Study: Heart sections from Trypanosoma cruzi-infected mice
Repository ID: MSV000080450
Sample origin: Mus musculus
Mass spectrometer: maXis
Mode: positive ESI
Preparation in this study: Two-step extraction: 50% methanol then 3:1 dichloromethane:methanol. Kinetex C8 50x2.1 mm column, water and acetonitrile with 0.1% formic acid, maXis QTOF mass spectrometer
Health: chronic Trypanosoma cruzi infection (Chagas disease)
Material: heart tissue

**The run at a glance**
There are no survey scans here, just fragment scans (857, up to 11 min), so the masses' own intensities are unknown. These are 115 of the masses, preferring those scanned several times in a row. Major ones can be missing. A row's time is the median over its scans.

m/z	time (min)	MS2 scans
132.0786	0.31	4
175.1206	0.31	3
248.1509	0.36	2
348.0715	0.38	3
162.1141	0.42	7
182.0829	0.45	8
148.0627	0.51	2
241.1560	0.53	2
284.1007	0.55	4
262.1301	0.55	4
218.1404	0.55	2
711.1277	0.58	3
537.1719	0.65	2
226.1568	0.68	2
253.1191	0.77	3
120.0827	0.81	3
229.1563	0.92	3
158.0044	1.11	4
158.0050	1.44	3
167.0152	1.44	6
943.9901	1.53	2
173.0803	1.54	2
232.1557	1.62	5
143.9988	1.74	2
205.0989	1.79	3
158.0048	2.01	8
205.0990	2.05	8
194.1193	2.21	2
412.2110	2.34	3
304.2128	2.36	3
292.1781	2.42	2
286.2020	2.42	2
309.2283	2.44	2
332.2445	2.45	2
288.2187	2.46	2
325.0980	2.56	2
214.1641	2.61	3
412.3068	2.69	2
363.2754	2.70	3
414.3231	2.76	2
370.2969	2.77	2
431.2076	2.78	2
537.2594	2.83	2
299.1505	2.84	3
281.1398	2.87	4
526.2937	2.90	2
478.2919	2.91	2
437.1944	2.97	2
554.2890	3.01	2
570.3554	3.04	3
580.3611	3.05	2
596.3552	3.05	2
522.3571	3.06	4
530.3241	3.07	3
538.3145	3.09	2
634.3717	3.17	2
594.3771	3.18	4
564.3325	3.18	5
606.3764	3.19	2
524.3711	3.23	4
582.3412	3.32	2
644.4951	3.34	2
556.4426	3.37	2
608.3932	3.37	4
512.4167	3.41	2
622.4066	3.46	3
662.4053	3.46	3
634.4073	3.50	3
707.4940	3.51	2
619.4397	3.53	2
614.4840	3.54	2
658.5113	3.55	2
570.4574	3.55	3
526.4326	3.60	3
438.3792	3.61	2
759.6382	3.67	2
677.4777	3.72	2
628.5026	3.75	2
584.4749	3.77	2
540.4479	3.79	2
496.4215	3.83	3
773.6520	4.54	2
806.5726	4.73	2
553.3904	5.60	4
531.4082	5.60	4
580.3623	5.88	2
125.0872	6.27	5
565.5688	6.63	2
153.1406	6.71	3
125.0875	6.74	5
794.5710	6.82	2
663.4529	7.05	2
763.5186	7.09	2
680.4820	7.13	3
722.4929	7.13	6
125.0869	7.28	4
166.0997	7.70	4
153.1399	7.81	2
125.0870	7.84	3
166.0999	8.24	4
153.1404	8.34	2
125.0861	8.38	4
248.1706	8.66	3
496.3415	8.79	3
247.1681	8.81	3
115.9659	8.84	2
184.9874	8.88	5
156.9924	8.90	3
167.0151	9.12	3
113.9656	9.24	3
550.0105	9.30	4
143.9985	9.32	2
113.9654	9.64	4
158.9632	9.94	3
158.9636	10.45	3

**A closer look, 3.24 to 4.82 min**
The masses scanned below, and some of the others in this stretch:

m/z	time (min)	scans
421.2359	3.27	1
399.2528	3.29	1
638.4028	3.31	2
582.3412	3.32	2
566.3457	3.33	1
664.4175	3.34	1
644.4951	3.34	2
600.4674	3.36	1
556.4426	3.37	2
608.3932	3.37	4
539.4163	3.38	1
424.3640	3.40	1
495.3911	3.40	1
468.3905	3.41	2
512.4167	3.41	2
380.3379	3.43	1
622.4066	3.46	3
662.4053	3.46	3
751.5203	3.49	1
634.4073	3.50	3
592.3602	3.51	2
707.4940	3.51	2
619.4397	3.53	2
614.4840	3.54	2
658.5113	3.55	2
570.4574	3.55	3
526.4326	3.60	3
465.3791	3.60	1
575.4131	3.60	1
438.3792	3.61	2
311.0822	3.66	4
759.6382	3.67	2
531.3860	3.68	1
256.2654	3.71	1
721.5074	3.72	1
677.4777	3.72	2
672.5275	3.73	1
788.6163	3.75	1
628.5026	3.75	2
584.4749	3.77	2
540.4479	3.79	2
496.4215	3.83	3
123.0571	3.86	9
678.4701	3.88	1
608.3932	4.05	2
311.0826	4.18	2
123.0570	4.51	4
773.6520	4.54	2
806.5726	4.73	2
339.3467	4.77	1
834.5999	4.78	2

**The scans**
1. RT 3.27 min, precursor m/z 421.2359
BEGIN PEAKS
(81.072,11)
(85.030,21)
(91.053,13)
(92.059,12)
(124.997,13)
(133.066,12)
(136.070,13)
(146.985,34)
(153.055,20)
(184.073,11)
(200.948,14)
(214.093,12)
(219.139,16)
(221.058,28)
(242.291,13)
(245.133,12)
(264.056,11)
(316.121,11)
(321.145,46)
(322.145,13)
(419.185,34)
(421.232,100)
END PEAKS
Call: [M+Na]+ of C18H39O7P; best candidate, uncertain: Tri(butoxyethyl)phosphate, CCCCOCCOP(=O)(OCCOCCCC)OCCOCCCC. Estimated probability 0.56.
Structure candidates for C18H39O7P [M+Na]+, most likely first: 0.56 Tri(butoxyethyl)phosphate, CCCCOCCOP(=O)(OCCOCCCC)OCCOCCCC; 0.44 other
Peak assignments: m/z 85.030 C4H5O2+; m/z 133.066 C9H9O+; m/z 146.985 C4H4O4P+; m/z 153.055 C8H9O3+; m/z 219.139 C14H19O2+; m/z 321.145 C12H27NaO6P+ (loss of C6H12O); m/z 421.232 C18H39NaO7P+ (precursor)

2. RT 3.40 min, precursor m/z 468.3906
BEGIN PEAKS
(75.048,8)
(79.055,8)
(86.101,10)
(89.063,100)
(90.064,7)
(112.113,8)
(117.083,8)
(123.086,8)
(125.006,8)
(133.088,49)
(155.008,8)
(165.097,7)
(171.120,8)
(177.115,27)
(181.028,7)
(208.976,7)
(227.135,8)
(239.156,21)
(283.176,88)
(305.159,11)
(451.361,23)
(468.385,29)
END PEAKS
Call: Tentative composition C24H54NO7+. Estimated probability 0.58.
Peak assignments: m/z 79.055 C6H7+; m/z 283.176 C12H27O7+ (loss of C12H27N); m/z 451.361 C24H51O7+ (loss of NH3); m/z 468.385 C24H54NO7+ (precursor)

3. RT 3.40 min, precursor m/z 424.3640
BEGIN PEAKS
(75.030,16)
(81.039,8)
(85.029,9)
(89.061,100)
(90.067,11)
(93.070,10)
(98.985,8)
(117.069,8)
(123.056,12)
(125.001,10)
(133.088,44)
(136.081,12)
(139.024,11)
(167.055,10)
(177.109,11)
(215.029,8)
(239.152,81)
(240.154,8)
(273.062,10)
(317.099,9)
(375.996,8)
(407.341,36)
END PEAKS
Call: Tentative composition C22H50NO6+. Estimated probability 0.58.
Peak assignments: m/z 85.029 C4H5O2+; m/z 93.070 C7H9+; m/z 117.069 C9H9+; m/z 139.024 C3H7O6+; m/z 167.055 C5H11O6+; m/z 407.341 C22H47O6+ (loss of NH3)

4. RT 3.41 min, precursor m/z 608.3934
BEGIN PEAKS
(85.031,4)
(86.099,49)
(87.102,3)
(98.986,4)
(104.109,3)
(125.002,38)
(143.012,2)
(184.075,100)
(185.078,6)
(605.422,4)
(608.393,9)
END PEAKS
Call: Tentatively the lipid PC 22:1;O (C30H58NO9P, [M+H]+). Estimated probability 0.64.
Peak assignments: m/z 125.002 C2H6O4P+; m/z 608.393 C30H59NO9P+ (precursor)

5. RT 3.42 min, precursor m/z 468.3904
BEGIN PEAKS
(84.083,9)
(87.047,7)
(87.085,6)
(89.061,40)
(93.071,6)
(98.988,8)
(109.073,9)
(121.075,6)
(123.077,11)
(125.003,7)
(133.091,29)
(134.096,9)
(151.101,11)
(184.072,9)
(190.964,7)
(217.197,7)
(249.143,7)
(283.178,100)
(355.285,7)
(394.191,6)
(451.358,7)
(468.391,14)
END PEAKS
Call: Tentative composition C24H54NO7+. Estimated probability 0.56.
Peak assignments: m/z 93.071 C7H9+; m/z 217.197 C16H25+; m/z 283.178 C12H27O7+ (loss of C12H27N); m/z 355.285 C21H39O4+; m/z 468.391 C24H54NO7+ (precursor)

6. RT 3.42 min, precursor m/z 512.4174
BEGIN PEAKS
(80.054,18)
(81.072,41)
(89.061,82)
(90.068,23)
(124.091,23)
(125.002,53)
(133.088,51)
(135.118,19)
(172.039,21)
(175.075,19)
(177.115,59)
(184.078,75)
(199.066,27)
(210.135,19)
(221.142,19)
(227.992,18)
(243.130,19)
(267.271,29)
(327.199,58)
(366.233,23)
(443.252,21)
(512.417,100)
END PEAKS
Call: Tentative composition C26H58NO8+.

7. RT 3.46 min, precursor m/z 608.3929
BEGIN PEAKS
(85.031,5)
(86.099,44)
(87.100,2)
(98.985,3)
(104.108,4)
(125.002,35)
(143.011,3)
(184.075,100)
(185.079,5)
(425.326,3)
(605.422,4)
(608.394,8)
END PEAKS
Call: Tentatively the lipid PC 22:1;O (C30H58NO9P, [M+H]+). Estimated probability 0.64.
Peak assignments: m/z 104.108 C5H14NO+; m/z 125.002 C2H6O4P+; m/z 608.394 C30H59NO9P+ (precursor)

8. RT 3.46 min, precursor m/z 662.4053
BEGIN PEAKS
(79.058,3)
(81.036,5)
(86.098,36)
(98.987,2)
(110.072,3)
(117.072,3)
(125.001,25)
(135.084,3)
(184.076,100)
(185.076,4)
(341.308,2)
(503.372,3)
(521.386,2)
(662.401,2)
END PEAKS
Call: Tentative composition C33H61NO10P+.
Peak assignments: m/z 125.001 C2H6O4P+; m/z 662.401 C33H61NO10P+ (precursor)

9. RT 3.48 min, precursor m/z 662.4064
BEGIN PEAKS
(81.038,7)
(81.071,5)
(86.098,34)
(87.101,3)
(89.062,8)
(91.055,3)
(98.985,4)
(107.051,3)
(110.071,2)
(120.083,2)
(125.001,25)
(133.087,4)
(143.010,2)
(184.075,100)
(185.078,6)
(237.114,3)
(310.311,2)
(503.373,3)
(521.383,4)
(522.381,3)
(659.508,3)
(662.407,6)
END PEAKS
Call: Tentative composition C33H61NO10P+.
Peak assignments: m/z 81.071 C6H9+; m/z 86.098 C5H12N+; m/z 125.001 C2H6O4P+; m/z 133.087 C6H13O3+; m/z 662.407 C33H61NO10P+ (precursor)

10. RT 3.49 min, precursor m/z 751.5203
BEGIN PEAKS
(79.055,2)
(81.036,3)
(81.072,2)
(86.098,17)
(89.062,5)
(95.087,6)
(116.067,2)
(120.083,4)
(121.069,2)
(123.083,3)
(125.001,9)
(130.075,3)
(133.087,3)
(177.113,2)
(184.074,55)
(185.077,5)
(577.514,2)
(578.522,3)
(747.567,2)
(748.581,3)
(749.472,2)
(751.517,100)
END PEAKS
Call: C38H76N2O10P+; most likely C38H75N2O10P as [M+H]+. No structure assigned. Estimated probability 0.74.
Structure candidates for C38H75N2O10P [M+H]+, most likely first: 0.41 CCCCCCCCCCCCCCCC(=O)OCC(COP(=O)([O-])OCC[N+](C)(C)C)OC(=O)CCCCCCCCNC(C(=O)O)C(C)C; 0.59 other
Peak assignments: m/z 86.098 C5H12N+; m/z 95.087 C7H11+; m/z 125.001 C2H6O4P+; m/z 751.517 C38H76N2O10P+ (precursor)

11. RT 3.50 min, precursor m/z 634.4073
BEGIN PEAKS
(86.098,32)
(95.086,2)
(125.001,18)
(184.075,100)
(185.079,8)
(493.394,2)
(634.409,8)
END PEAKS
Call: Tentatively the lipid PC 24:2;O (C32H60NO9P, [M+H]+). A better scan would help confirm this. Estimated probability 0.87.
Peak assignments: m/z 86.098 C5H12N+; m/z 125.001 C2H6O4P+; m/z 634.409 C32H61NO9P+ (precursor)

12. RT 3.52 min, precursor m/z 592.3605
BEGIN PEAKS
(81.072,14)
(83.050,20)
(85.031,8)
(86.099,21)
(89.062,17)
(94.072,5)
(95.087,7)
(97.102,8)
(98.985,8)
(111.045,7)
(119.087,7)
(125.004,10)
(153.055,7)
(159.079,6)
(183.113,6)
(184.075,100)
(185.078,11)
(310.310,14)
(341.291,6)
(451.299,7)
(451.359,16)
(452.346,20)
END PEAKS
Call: Tentatively the lipid PC 21:1;O2 (C29H56NO10P, [M+H-H2O]+). Estimated probability 0.58.
Peak assignments: m/z 83.050 C5H7O+; m/z 95.087 C7H11+; m/z 97.102 C7H13+; m/z 98.985 H4O4P+; m/z 111.045 C6H7O2+; m/z 119.087 C9H11+; m/z 153.055 C8H9O3+; m/z 159.079 C11H11O+; m/z 183.113 C7H20O3P+; m/z 310.310 C20H40NO+; m/z 451.299 C26H44O4P+; m/z 452.346 C23H51NO5P+ (loss of C6H4O4)

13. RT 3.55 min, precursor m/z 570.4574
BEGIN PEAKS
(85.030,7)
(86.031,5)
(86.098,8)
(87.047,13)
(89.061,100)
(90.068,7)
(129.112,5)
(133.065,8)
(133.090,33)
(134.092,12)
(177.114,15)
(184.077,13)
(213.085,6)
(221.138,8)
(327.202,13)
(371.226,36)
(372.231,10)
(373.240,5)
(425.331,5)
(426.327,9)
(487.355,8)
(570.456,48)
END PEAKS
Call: Tentative composition C29H64NO9+. A better scan would help confirm this. Estimated probability 0.76.
Peak assignments: m/z 85.030 C4H5O2+; m/z 89.061 C4H9O2+; m/z 133.065 C9H9O+; m/z 177.114 C8H17O4+; m/z 221.138 C10H21O5+; m/z 327.202 C14H31O8+; m/z 371.226 C16H35O9+ (loss of C13H29N); m/z 570.456 C29H64NO9+ (precursor)

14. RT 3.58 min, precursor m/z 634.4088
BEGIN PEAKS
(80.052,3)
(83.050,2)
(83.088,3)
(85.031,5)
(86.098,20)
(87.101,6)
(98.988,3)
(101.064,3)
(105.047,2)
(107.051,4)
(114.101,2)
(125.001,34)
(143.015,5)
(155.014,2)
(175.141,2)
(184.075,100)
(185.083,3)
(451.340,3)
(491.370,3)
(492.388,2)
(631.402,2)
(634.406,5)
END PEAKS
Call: Tentatively the lipid PC 24:2;O (C32H60NO9P, [M+H]+). Estimated probability 0.93.
Peak assignments: m/z 86.098 C5H12N+; m/z 125.001 C2H6O4P+

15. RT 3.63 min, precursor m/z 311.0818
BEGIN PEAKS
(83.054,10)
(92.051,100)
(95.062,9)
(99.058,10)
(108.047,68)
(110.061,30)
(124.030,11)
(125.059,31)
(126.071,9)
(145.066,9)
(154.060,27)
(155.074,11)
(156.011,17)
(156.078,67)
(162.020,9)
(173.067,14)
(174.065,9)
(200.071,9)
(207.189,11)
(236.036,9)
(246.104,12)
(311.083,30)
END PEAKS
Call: [M+H]+ of C12H14N4O4S; best candidate, uncertain: Sulfadimethoxine, COc1cc(NS(=O)(=O)c2ccc(N)cc2)nc(OC)n1. Estimated probability 0.54. Likely class: Benzene and substituted derivatives.
Structure candidates for C12H14N4O4S [M+H]+, most likely first: 0.54 Sulfadimethoxine, COc1cc(NS(=O)(=O)c2ccc(N)cc2)nc(OC)n1; 0.08 Sulfadoxine, COc1ncnc(NS(=O)(=O)c2ccc(N)cc2)c1OC; 0.07 sulphamoprine, COc1cc(OC)nc(NS(=O)(=O)c2ccc(N)cc2)n1; 0.31 other
Peak assignments: m/z 92.051 C6H6N+; m/z 95.062 C5H7N2+; m/z 108.047 C3H10NOS+; m/z 110.061 C6H8NO+; m/z 125.059 C7H9O2+ (loss of C5H6N4O2S); m/z 145.066 C10H9O+ (loss of C2H6N4O3S); m/z 154.060 C6H8N3O2+ (loss of C6H7NO2S); m/z 156.011 C6H6NO2S+ (loss of C6H9N3O2); m/z 173.067 C5H9N4O3+ (loss of C7H6OS); m/z 174.065 C9H8N3O+ (loss of C3H7NO3S); m/z 236.036 C11H10NO3S+ (loss of CH5N3O); m/z 311.083 C12H15N4O4S+ (precursor)

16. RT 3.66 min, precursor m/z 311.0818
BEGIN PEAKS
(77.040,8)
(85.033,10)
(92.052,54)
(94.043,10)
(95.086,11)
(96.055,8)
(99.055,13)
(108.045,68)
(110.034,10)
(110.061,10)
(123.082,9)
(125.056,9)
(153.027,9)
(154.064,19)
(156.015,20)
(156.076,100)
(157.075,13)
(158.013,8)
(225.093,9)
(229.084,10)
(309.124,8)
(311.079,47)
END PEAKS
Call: Likely Sulfadimethoxine, COc1cc(NS(=O)(=O)c2ccc(N)cc2)nc(OC)n1 (C12H14N4O4S, [M+H]+). Estimated probability 0.78. Likely class: Benzene and substituted derivatives.
Structure candidates for C12H14N4O4S [M+H]+, most likely first: 0.78 Sulfadimethoxine, COc1cc(NS(=O)(=O)c2ccc(N)cc2)nc(OC)n1; 0.08 sulphamoprine, COc1cc(OC)nc(NS(=O)(=O)c2ccc(N)cc2)n1; 0.03 4-amino-N-(2,5-dimethoxypyrimidin-4-yl)benzenesulfonamide, COc1ncc(OC)c(NS(=O)(=O)c2ccc(N)cc2)n1; 0.11 other
Peak assignments: m/z 92.052 C3H10NS+; m/z 95.086 C7H11+; m/z 96.055 C4H6N3+; m/z 99.055 C4H7N2O+; m/z 108.045 C6H6NO+; m/z 110.034 C4H4N3O+; m/z 110.061 C6H8NO+; m/z 123.082 C8H11O+ (loss of C4H4N4O3S); m/z 125.056 C2H9N2O4+ (loss of C10H6N2S); m/z 156.076 C6H10N3O2+ (*Nc1cc(OC)nc(OC)n1); m/z 157.075 C10H9N2+ (loss of C2H6N2O4S); m/z 311.079 C12H15N4O4S+ (precursor)

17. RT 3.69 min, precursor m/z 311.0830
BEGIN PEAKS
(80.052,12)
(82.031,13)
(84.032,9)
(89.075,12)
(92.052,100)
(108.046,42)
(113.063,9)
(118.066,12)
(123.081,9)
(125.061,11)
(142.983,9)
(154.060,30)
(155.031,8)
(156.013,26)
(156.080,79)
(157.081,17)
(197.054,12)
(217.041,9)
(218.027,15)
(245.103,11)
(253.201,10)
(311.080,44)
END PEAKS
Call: [M+H]+ of C12H14N4O4S; best candidate, uncertain: Sulfadimethoxine, COc1cc(NS(=O)(=O)c2ccc(N)cc2)nc(OC)n1. Estimated probability 0.54. Likely class: Benzene and substituted derivatives.
Structure candidates for C12H14N4O4S [M+H]+, most likely first: 0.54 Sulfadimethoxine, COc1cc(NS(=O)(=O)c2ccc(N)cc2)nc(OC)n1; 0.08 Sulfadoxine, COc1ncnc(NS(=O)(=O)c2ccc(N)cc2)c1OC; 0.07 sulphamoprine, COc1cc(OC)nc(NS(=O)(=O)c2ccc(N)cc2)n1; 0.31 other
Peak assignments: m/z 92.052 C3H10NS+; m/z 118.066 C8H8N+ (loss of C4H7N3O4S); m/z 123.081 C8H11O+ (loss of C4H4N4O3S); m/z 125.061 C7H9O2+ (loss of C5H6N4O2S); m/z 154.060 C6H8N3O2+ (loss of C6H7NO2S); m/z 156.013 C6H6NO2S+ (loss of C6H9N3O2); m/z 156.080 C11H10N+ (loss of CH5N3O4S); m/z 197.054 C8H9N2O4+ (loss of C4H6N2S); m/z 218.027 C11H8NO2S+ (loss of CH7N3O2); m/z 245.103 C12H13N4O2+ (loss of H2O2S); m/z 311.080 C12H15N4O4S+ (precursor)

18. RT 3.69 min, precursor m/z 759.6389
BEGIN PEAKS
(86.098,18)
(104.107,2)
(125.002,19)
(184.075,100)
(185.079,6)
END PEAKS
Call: Likely the lipid SM 38:1;O2 (C43H87N2O6P, [M+H]+). A better scan would help confirm this. Estimated probability 0.77.

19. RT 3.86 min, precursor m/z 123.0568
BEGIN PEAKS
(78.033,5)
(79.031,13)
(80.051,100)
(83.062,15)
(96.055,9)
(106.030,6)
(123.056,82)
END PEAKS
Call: Likely Nicotinamide, NC(=O)c1cccnc1 (C6H6N2O, [M+H]+). A better scan would help confirm this. Estimated probability 0.70.
Structure candidates for C6H6N2O [M+H]+, most likely first: 0.70 Nicotinamide, NC(=O)c1cccnc1; 0.04 Isonicotinamide, NC(=O)c1ccncc1; 0.26 other
Peak assignments: m/z 78.033 C5H4N+ (loss of CH3NO); m/z 79.031 C4H3N2+ (loss of C2H4O); m/z 80.051 C5H6N+ (loss of HNCO); m/z 106.030 C6H4NO+ (loss of NH3); m/z 123.056 C6H7N2O+ (precursor)

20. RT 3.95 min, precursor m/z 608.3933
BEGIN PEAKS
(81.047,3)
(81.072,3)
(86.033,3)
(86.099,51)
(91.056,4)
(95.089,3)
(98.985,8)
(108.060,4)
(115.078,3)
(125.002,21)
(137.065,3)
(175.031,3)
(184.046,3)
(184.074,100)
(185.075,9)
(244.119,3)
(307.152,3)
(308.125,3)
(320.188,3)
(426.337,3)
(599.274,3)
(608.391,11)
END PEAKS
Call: Tentatively the lipid PC 22:1;O (C30H58NO9P, [M+H]+). Estimated probability 0.62.
Peak assignments: m/z 98.985 H4O4P+; m/z 608.391 C30H59NO9P+ (precursor)

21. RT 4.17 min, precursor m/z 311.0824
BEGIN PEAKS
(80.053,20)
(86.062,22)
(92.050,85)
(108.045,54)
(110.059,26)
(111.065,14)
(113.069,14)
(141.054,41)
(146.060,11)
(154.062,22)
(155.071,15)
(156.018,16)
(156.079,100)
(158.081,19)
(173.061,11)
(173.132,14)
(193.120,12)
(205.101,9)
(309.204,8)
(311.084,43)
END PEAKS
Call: [M+H]+ of C12H14N4O4S; best candidate, uncertain: Sulfadimethoxine, COc1cc(NS(=O)(=O)c2ccc(N)cc2)nc(OC)n1. Estimated probability 0.53. Likely class: Benzene and substituted derivatives.
Structure candidates for C12H14N4O4S [M+H]+, most likely first: 0.53 Sulfadimethoxine, COc1cc(NS(=O)(=O)c2ccc(N)cc2)nc(OC)n1; 0.08 Sulfadoxine, COc1ncnc(NS(=O)(=O)c2ccc(N)cc2)c1OC; 0.07 sulphamoprine, COc1cc(OC)nc(NS(=O)(=O)c2ccc(N)cc2)n1; 0.32 other
Peak assignments: m/z 86.062 C4H8NO+; m/z 92.050 C6H6N+; m/z 108.045 C6H6NO+; m/z 110.059 C6H8NO+; m/z 111.065 C4H7N4+; m/z 113.069 C5H9N2O+ (loss of C7H6N2O3S); m/z 141.054 C7H9O3+ (loss of C5H6N4OS); m/z 146.060 C9H8NO+ (loss of C3H7N3O3S); m/z 155.071 C8H11O3+ (loss of C4H4N4OS); m/z 311.084 C12H15N4O4S+ (precursor)

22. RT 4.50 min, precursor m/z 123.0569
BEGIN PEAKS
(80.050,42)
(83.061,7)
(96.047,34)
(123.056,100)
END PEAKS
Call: [M+H]+ of C6H6N2O; best candidate, uncertain: Nicotinamide, NC(=O)c1cccnc1. A better scan would help confirm this. Estimated probability 0.54.
Structure candidates for C6H6N2O [M+H]+, most likely first: 0.54 Nicotinamide, NC(=O)c1cccnc1; 0.03 Isonicotinamide, NC(=O)c1ccncc1; 0.43 other
Peak assignments: m/z 80.050 C5H6N+ (loss of HNCO); m/z 123.056 C6H7N2O+ (precursor)

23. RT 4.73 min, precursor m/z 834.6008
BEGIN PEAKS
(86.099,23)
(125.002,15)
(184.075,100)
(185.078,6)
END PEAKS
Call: Likely the lipid PC 40:6 (C48H84NO8P, [M+H]+). A better scan would help confirm this. Estimated probability 0.82.

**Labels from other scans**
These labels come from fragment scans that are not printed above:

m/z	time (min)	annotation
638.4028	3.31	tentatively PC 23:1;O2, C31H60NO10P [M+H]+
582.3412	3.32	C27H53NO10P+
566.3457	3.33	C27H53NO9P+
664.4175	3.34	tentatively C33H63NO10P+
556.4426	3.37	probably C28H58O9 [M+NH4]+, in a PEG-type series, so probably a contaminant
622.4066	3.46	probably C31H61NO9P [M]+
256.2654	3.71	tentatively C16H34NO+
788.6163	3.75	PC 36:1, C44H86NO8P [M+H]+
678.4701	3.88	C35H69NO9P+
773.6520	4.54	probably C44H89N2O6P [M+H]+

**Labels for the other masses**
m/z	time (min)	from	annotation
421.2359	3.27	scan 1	tentatively Tri(butoxyethyl)phosphate, C18H39O7P [M+Na]+, usually a lab contaminant
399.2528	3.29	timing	probably [M+H]+ of the molecule that gives 421.2359 (tentatively Tri(butoxyethyl)phosphate), usually a lab contaminant
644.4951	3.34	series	likely a PEG-type polymer or detergent, in a series 44.026 Da apart in neutral mass
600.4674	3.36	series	likely a PEG-type polymer or detergent, in a series 44.026 Da apart in neutral mass
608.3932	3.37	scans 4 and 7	tentatively PC 22:1;O, C30H58NO9P [M+H]+
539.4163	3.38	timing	probably [M+H]+ of the molecule that gives 556.4426 (C28H58O9), in a PEG-type series, so probably a contaminant
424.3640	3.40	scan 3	tentatively C22H50NO6+, in a PEG-type series, so probably a contaminant
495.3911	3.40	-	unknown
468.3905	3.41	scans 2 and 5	tentatively C24H54NO7+, in a PEG-type series, so probably a contaminant
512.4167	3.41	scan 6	tentatively C26H58NO8+, in a PEG-type series, so probably a contaminant
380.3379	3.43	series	likely a PEG-type polymer or detergent, in a series 44.026 Da apart in neutral mass
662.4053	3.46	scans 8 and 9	tentatively C33H61NO10P+
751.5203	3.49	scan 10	probably C38H75N2O10P [M+H]+
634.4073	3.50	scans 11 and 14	tentatively PC 24:2;O, C32H60NO9P [M+H]+
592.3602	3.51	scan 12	tentatively PC 21:1;O2, C29H56NO10P [M+H-H2O]+
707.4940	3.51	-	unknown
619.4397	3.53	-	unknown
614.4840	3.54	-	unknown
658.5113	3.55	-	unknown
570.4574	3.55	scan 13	tentatively C29H64NO9+
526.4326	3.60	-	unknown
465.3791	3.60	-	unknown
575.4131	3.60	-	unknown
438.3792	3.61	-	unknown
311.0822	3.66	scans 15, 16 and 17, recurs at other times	likely Sulfadimethoxine, C12H14N4O4S [M+H]+, often an added standard (perhaps background, or a peak's tail)
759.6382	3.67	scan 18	likely SM 38:1;O2, C43H87N2O6P [M+H]+
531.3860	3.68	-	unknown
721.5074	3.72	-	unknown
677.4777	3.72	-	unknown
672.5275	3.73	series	likely a PEG-type polymer or detergent, in a series 44.026 Da apart in neutral mass
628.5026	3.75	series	likely a PEG-type polymer or detergent, in a series 44.026 Da apart in neutral mass
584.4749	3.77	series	likely a PEG-type polymer or detergent, in a series 44.026 Da apart in neutral mass
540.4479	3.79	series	likely a PEG-type polymer or detergent, in a series 44.026 Da apart in neutral mass
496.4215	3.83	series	likely a PEG-type polymer or detergent, in a series 44.026 Da apart in neutral mass
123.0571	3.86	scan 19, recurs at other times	likely Nicotinamide, C6H6N2O [M+H]+ (perhaps background, or a peak's tail)
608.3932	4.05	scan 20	tentatively PC 22:1;O, C30H58NO9P [M+H]+
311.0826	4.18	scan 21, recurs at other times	tentatively Sulfadimethoxine, C12H14N4O4S [M+H]+, often an added standard (perhaps background, or a peak's tail)
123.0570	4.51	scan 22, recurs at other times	tentatively Nicotinamide, C6H6N2O [M+H]+ (perhaps background, or a peak's tail)
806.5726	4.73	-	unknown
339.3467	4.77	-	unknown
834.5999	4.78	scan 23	likely PC 40:6, C48H84NO8P [M+H]+

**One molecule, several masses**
- At 3.27 min, 2 masses probably come from one molecule, tentatively Tri(butoxyethyl)phosphate (C18H39O7P), usually a lab contaminant: 421.2359 [M+Na]+ and 399.2528 [M+H]+.
- At 3.37 min, 2 masses probably come from one molecule, C28H58O9, in a PEG-type series, so probably a contaminant: 556.4426 [M+NH4]+ and 539.4163 [M+H]+.